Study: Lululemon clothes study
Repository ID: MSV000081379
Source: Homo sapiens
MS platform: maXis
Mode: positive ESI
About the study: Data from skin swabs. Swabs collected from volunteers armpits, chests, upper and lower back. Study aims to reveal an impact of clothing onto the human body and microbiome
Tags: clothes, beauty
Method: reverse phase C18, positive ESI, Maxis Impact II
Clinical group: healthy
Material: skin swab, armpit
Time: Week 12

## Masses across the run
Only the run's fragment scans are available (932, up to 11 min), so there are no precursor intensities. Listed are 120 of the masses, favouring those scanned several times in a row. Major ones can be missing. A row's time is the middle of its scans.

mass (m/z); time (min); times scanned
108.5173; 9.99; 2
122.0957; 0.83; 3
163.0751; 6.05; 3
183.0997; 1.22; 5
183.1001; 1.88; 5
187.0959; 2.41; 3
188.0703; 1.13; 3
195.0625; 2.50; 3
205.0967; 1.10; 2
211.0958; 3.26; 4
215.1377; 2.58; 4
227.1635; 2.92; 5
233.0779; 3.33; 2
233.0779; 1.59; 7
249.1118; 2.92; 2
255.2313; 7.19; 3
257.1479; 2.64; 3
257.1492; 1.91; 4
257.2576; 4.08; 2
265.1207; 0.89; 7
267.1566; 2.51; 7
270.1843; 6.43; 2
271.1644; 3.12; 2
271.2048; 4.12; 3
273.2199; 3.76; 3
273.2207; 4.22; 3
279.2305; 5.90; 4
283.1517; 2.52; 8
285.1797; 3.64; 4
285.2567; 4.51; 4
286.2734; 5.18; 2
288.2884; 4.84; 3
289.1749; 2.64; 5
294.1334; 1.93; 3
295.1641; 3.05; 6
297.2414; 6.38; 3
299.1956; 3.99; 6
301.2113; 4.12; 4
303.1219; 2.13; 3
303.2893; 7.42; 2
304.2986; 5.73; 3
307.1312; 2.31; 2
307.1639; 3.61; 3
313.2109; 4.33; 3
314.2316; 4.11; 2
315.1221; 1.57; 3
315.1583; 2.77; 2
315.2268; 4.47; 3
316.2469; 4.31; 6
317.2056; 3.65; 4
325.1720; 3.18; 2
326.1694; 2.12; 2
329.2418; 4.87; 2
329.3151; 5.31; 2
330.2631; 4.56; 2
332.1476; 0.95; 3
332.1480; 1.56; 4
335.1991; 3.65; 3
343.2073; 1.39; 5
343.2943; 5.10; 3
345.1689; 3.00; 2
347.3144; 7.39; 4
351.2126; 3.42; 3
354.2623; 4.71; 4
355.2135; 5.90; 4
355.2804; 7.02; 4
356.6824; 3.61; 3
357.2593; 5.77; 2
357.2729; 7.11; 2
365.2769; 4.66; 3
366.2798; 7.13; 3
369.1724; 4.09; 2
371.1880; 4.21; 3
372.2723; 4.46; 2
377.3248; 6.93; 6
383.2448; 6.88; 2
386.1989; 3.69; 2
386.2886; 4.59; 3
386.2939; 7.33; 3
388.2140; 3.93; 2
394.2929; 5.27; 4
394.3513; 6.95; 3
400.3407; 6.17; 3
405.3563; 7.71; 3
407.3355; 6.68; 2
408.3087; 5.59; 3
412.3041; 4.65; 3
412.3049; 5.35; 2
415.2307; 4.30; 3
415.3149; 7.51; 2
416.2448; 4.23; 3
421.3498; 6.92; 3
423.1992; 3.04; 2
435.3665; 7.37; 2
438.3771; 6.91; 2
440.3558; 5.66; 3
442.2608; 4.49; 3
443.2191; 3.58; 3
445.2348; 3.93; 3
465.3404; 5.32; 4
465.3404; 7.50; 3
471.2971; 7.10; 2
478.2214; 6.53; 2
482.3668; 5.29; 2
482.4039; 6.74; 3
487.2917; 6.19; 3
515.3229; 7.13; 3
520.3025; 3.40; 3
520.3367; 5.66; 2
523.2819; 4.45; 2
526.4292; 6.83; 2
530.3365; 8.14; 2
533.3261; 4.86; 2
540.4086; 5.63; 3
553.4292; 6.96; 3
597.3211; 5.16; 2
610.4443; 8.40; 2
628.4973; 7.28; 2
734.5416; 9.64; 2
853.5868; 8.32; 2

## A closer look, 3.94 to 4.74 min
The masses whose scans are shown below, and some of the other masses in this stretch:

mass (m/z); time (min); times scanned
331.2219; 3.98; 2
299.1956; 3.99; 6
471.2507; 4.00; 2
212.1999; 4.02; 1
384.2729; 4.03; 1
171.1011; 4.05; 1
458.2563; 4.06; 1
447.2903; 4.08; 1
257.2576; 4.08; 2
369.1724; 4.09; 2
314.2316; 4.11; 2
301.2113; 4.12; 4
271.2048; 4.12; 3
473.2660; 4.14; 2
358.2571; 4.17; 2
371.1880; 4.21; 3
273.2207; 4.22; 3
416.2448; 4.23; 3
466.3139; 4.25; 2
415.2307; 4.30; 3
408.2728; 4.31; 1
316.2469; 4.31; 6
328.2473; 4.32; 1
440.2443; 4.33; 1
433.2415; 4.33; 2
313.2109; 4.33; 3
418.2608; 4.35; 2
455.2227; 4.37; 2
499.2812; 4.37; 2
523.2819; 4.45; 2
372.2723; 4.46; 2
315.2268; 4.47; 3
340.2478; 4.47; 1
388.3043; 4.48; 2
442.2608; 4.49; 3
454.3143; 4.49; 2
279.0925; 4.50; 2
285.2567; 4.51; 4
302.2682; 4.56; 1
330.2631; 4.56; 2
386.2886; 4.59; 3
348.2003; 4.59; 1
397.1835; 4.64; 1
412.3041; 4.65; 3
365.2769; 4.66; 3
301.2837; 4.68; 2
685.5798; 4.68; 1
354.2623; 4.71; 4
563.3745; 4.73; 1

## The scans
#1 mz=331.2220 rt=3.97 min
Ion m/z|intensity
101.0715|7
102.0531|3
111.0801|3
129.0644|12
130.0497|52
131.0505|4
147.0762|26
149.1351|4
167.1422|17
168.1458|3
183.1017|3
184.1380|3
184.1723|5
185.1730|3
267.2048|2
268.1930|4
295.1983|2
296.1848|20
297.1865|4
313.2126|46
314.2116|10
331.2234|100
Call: Ion C16H31N2O5+, likely [M+H]+ of C16H30N2O5; structure open. Likely class: Carboxylic acids and derivatives.
Peak assignments: 101.0715 C4H9N2O+ | 102.0531 C4H8NO2+ | 111.0801 C7H11O+ | 129.0644 C5H9N2O2+ | 130.0497 C5H8NO3+ | 147.0762 C5H11N2O3+ | 167.1422 C11H19O+ | 183.1017 C10H15O3+ | 267.2048 C15H27N2O2+ (CH2O2 + H2O lost) | 268.1930 C15H26NO3+ (CH5NO2 lost) | 295.1983 C16H27N2O3+ (2 H2O lost) | 296.1848 C16H26NO4+ (H2O + NH3 lost) | 313.2126 C16H29N2O4+ (H2O lost) | 331.2234 C16H31N2O5+ precursor

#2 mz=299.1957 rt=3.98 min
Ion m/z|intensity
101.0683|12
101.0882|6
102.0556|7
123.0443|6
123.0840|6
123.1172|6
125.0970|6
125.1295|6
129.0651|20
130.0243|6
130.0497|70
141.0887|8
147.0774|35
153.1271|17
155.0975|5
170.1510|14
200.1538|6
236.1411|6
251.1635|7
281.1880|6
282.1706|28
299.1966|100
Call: Ion C15H27N2O4+, likely [M+H]+ of C15H26N2O4; structure open.
Peak assignments: 102.0556 C4H8NO2+ | 123.0443 C7H7O2+ | 123.1172 C9H15+ | 125.0970 C8H13O+ | 129.0651 C5H9N2O2+ | 130.0497 C5H8NO3+ | 147.0774 C5H11N2O3+ | 153.1271 C10H17O+ | 281.1880 C15H25N2O3+ (H2O lost) | 282.1706 C15H24NO4+ (NH3 lost) | 299.1966 C15H27N2O4+ precursor

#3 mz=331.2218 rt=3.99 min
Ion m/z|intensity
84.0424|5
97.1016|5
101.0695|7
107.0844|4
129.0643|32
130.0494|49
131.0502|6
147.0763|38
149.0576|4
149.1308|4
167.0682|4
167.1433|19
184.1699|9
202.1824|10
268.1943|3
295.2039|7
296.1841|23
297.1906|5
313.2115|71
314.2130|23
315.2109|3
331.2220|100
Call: Ion C16H31N2O5+, likely [M+H]+ of C16H30N2O5; structure open. Likely class: Carboxylic acids and derivatives.
Peak assignments: 97.1016 C7H13+ | 101.0695 C4H9N2O+ | 107.0844 C8H11+ | 129.0643 C5H9N2O2+ | 130.0494 C5H8NO3+ | 147.0763 C5H11N2O3+ | 149.0576 C4H9N2O4+ | 149.1308 C11H17+ | 167.0682 C4H11N2O5+ | 167.1433 C11H19O+ | 184.1699 C11H22NO+ | 202.1824 C11H24NO2+ | 295.2039 C16H27N2O3+ (2 H2O lost) | 296.1841 C16H26NO4+ (H2O + NH3 lost) | 313.2115 C16H29N2O4+ (H2O lost) | 331.2220 C16H31N2O5+ precursor

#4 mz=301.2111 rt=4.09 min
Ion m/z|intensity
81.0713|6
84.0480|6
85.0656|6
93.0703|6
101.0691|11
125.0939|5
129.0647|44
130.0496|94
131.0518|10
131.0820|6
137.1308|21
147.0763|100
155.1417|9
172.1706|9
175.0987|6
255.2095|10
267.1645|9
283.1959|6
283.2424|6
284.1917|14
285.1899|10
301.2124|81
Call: Ion C15H29N2O4+, likely [M+H]+ of C15H28N2O4; structure open. Likely class: Carboxylic acids and derivatives.
Peak assignments: 81.0713 C6H9+ | 85.0656 C5H9O+ | 93.0703 C7H9+ | 101.0691 C4H9N2O+ | 129.0647 C5H9N2O2+ | 130.0496 C5H8NO3+ | 131.0820 C5H11N2O2+ | 137.1308 C10H17+ | 147.0763 C5H11N2O3+ | 155.1417 C10H19O+ | 172.1706 C10H22NO+ | 175.0987 C8H15O4+ | 255.2095 C14H27N2O2+ (CH2O2 lost) | 301.2124 C15H29N2O4+ precursor

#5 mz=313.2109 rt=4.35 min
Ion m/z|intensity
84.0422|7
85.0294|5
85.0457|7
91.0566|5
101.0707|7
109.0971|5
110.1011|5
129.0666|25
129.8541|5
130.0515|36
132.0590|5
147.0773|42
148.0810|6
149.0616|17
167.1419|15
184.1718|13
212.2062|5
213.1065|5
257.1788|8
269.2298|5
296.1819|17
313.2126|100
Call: Ion C16H29N2O4+, likely [M+H]+ of C16H28N2O4; structure open. Likely class: Carboxylic acids and derivatives.
Peak assignments: 85.0294 C4H5O2+ | 101.0707 C4H9N2O+ | 129.0666 C5H9N2O2+ | 130.0515 C5H8NO3+ | 147.0773 C5H11N2O3+ | 149.0616 C9H9O2+ | 167.1419 C11H19O+ | 184.1718 C11H22NO+ | 313.2126 C16H29N2O4+ precursor

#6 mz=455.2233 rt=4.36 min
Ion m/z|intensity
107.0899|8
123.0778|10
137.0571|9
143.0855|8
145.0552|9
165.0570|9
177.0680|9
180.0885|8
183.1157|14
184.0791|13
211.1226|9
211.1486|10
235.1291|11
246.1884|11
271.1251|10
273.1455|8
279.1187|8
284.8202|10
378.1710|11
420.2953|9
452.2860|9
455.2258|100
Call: The ion is C21H36NaO9+. Another ion of the same compound would help confirm this.

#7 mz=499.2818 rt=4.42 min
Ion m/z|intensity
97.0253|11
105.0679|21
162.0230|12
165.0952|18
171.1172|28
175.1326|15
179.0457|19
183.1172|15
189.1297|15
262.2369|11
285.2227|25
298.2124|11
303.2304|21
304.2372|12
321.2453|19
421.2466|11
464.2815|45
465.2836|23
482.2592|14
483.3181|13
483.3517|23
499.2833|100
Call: Ion C25H43N2O6S+, likely [M+H]+ of C25H42N2O6S; structure open. Likely class: Carboxylic acids and derivatives. This scan alone may not settle the call.
Peak assignments: 162.0230 C5H8NO3S+ | 165.0952 C7H17O2S+ | 171.1172 C13H15+ | 175.1326 C9H19O3+ | 179.0457 C8H7N2O3+ | 183.1172 C14H15+ | 262.2369 C14H32NO3+ | 482.2592 C25H40NO6S+ (NH3 lost) | 499.2833 C25H43N2O6S+ precursor

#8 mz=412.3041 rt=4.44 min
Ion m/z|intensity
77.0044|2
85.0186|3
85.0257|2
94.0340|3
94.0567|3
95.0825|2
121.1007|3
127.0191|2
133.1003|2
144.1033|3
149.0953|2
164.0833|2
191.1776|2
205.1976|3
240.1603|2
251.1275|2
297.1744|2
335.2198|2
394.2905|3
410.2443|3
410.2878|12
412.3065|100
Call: Ion formula probably C23H42NO5+.

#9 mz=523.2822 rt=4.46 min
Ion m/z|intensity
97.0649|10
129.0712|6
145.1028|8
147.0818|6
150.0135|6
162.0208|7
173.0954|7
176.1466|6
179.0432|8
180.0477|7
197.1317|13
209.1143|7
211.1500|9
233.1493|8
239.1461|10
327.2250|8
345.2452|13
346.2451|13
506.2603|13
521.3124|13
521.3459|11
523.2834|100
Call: Ion formula probably C25H44N2NaO6S+. Another ion of the same compound would help confirm this.
Peak assignments: 97.0649 C6H9O+ | 129.0712 C10H9+ | 147.0818 C10H11O+ | 176.1466 C9H22NS+ | 180.0477 C9H10NOS+ | 506.2603 C25H41NNaO6S+ (NH3 lost) | 523.2834 C25H44N2NaO6S+ precursor

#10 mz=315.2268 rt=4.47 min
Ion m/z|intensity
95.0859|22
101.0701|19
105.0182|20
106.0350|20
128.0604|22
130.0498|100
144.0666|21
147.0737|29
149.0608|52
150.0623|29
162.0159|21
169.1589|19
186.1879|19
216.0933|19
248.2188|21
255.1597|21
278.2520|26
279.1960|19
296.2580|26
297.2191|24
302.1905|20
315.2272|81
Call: Ion C16H31N2O4+, likely [M+H]+ of C16H30N2O4; structure open. This scan alone may not settle the call.
Peak assignments: 95.0859 C7H11+ | 101.0701 C4H9N2O+ | 105.0182 C3H5O4+ | 130.0498 C5H8NO3+ | 144.0666 C6H10NO3+ | 149.0608 C9H9O2+ | 169.1589 C11H21O+ | 255.1597 C14H23O4+ (C2H8N2 lost) | 297.2191 C16H29N2O3+ (H2O lost) | 315.2272 C16H31N2O4+ precursor
Possible structures for C16H30N2O4 [M+H]+ (probability): 5-amino-5-oxo-2-(undecanoylamino)pentanoic acid, CCCCCCCCCCC(=O)NC(CCC(N)=O)C(=O)O (0.26) | something else (0.74)

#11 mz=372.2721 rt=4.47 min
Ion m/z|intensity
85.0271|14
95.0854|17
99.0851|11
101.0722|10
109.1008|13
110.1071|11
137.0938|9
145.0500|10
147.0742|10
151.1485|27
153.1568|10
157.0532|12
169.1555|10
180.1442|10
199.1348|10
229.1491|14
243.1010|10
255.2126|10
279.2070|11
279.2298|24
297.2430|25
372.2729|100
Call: Level 3: CAR 13:1;O | C20H37NO5 | [M+H]+.
Peak assignments: 85.0271 C4H5O2+ | 95.0854 C7H11+ | 109.1008 C8H13+ | 145.0500 C6H9O4+ | 151.1485 C11H19+ | 199.1348 C11H19O3+ | 255.2126 C19H27+ | 279.2298 C18H31O2+ (C2H7NO3 lost) | 297.2430 C18H33O3+ (C2H5NO2 lost) | 372.2729 C20H38NO5+ precursor

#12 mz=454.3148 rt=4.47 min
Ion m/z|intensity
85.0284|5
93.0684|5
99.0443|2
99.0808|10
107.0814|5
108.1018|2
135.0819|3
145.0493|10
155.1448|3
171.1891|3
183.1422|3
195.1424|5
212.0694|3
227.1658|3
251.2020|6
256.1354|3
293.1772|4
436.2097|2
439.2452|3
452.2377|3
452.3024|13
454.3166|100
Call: Small ions: 155.1448 C10H19O+. No formula scored well. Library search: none.

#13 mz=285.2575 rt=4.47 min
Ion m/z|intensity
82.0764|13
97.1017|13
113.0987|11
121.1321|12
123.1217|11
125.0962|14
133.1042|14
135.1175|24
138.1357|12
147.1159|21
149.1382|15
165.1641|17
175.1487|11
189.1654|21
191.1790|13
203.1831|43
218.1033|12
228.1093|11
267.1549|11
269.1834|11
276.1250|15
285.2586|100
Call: Ion formula probably C21H33+. This scan alone may not settle the call.

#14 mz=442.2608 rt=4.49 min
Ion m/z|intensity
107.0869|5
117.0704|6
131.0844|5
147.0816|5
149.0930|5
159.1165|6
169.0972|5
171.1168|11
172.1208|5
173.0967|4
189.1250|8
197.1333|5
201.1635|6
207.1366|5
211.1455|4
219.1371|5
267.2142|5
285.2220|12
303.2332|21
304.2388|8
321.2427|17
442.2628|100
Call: Ion C23H40NO5S+, likely [M+H]+ of C23H39NO5S; structure open. This scan alone may not settle the call.
Peak assignments: 107.0869 C8H11+ | 117.0704 C9H9+ | 131.0844 C10H11+ | 147.0816 C10H11O+ | 159.1165 C12H15+ | 171.1168 C13H15+ | 173.0967 C12H13O+ | 197.1333 C15H17+ | 201.1635 C15H21+ | 207.1366 C13H19O2+ | 219.1371 C14H19O2+ | 267.2142 C17H31S+ | 442.2628 C23H40NO5S+ precursor

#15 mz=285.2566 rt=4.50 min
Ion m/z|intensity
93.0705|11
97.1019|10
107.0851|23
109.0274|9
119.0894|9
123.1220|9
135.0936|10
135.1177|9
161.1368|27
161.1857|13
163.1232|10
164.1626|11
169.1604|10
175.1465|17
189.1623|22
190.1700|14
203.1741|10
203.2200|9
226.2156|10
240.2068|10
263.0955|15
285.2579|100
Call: Ion formula probably C21H33+.

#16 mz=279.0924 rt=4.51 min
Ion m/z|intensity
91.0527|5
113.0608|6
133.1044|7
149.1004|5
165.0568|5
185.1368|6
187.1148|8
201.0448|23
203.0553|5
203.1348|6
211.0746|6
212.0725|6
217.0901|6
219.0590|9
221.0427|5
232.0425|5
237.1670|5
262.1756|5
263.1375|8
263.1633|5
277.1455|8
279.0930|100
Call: The ion is C18H16OP+. This scan alone may not settle the call.

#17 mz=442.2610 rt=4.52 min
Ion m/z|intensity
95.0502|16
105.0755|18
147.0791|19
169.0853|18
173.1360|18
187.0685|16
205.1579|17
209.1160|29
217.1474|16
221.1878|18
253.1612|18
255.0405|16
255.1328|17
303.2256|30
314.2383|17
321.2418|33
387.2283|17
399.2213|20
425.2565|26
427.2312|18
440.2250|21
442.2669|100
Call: Ion C23H40NO5S+, likely [M+H]+ of C23H39NO5S; structure open. This scan alone may not settle the call.
Peak assignments: 95.0502 C6H7O+ | 147.0791 C10H11O+ | 169.0853 C9H13O3+ | 173.1360 C10H21S+ | 205.1579 C14H21O+ | 209.1160 C12H17O3+ | 221.1878 C15H25O+ | 253.1612 C15H25OS+ | 321.2418 C20H33O3+ | 399.2213 C21H35O5S+ (C2H5N lost) | 442.2669 C23H40NO5S+ precursor

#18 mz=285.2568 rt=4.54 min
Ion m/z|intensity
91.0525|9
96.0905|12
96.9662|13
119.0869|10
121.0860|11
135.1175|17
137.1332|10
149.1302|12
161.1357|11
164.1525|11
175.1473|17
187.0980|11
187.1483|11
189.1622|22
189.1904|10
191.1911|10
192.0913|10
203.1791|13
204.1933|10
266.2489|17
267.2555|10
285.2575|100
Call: Ion formula probably C21H33+. This scan alone may not settle the call.

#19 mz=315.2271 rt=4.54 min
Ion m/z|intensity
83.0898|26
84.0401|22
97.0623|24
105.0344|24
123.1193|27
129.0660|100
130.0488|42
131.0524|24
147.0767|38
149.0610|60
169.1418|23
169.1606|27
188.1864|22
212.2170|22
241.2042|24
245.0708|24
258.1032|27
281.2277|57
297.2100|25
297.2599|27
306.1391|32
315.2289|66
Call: Ion formula probably C16H31N2O4+. This scan alone may not settle the call.

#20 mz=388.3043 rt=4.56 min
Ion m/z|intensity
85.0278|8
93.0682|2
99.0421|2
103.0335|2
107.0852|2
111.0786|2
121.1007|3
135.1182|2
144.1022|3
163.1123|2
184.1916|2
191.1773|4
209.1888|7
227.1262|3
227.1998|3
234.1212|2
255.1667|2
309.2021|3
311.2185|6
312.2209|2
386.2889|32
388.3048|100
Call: Ion formula probably C21H42NO5+. This scan alone may not settle the call.
Peak assignments: 85.0278 C4H5O2+ | 93.0682 C7H9+ | 107.0852 C8H11+ | 121.1007 C9H13+ | 135.1182 C10H15+ | 144.1022 C7H14NO2+ | 163.1123 C11H15O+ | 191.1773 C14H23+ | 209.1888 C14H25O+ | 227.1998 C14H27O2+ | 311.2185 C18H31O4+ | 388.3048 C21H42NO5+ precursor

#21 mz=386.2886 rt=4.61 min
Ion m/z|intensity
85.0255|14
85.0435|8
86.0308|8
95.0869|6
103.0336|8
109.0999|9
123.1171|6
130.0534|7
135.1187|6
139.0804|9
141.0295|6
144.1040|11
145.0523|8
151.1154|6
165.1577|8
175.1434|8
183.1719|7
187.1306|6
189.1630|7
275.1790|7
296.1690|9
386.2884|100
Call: Small ions: 135.1187 C10H15+, 95.0869 C7H11+. No formula scored well. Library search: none.

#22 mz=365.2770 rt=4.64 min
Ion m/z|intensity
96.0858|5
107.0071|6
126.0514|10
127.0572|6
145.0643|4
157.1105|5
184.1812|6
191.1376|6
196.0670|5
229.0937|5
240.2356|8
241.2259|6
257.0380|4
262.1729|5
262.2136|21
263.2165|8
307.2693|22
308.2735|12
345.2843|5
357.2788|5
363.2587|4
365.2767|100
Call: [M+Na]+ of C19H38N2O3: Lauramidopropyl betaine, CCCCCCCCCCCC(=O)NCCC[N+](C)(C)CC(=O)[O-], or an isomer much like it.

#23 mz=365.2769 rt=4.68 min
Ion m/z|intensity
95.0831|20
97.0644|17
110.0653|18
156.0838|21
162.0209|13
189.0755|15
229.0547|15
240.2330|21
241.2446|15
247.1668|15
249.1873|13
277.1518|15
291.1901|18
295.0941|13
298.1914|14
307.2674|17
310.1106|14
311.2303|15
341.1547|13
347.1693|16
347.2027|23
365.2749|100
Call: Ion formula probably C19H38N2NaO3+. This scan alone may not settle the call.

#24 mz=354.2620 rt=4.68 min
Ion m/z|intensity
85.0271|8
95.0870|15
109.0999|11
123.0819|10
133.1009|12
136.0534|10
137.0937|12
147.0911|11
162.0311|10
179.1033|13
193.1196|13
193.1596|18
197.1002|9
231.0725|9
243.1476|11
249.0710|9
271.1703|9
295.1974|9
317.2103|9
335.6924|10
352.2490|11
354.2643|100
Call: Ion formula probably C20H36NO4+. This scan alone may not settle the call.

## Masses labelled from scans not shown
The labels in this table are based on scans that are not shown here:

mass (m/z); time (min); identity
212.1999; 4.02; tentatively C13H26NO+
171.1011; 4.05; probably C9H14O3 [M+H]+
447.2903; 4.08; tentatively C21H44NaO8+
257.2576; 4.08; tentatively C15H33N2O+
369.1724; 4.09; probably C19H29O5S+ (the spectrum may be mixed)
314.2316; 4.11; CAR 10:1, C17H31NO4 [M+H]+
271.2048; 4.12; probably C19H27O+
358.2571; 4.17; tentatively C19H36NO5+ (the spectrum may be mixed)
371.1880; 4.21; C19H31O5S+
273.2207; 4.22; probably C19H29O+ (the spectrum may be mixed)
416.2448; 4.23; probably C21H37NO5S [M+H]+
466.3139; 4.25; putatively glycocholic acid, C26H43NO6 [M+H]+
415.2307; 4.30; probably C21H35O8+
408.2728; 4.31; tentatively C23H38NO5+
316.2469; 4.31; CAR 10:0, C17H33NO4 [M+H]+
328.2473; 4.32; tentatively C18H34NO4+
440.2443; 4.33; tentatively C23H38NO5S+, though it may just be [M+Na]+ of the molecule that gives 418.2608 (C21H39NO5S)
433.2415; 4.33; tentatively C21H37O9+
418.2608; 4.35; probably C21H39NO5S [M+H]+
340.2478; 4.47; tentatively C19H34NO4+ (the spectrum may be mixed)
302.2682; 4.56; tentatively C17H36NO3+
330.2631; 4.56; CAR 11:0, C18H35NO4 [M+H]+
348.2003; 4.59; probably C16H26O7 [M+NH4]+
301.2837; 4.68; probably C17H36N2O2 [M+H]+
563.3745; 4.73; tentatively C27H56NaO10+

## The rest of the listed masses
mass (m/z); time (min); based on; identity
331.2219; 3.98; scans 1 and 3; probably C16H30N2O5 [M+H]+
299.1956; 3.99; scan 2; probably C15H26N2O4 [M+H]+
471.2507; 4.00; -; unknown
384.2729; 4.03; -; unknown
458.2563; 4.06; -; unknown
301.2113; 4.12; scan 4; probably C15H28N2O4 [M+H]+
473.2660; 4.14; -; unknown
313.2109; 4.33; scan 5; probably C16H28N2O4 [M+H]+
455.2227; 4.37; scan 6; probably C21H36NaO9+
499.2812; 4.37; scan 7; probably C25H42N2O6S [M+H]+
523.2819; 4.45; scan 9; tentatively C25H44N2NaO6S+
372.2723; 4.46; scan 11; CAR 13:1;O, C20H37NO5 [M+H]+
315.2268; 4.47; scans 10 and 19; probably C16H30N2O4 [M+H]+
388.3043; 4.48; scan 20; tentatively C21H42NO5+
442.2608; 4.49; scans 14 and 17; probably C23H39NO5S [M+H]+
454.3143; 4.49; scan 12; unknown
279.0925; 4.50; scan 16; probably C18H16OP+
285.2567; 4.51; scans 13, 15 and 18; tentatively C21H33+
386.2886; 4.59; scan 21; unknown
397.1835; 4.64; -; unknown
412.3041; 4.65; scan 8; tentatively C23H42NO5+
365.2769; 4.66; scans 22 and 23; likely Lauramidopropyl betaine or an isomer, C19H38N2O3 [M+Na]+, usually a lab contaminant
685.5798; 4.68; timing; probably [2M+H]+ of the molecule that gives 365.2769 (likely Lauramidopropyl betaine or an isomer), usually a lab contaminant
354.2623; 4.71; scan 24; tentatively C20H36NO4+

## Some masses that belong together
- At 4.66 min, 2 masses probably come from one molecule, likely Lauramidopropyl betaine or an isomer (C19H38N2O3), usually a lab contaminant: 365.2769 [M+Na]+ and 685.5798 [2M+H]+.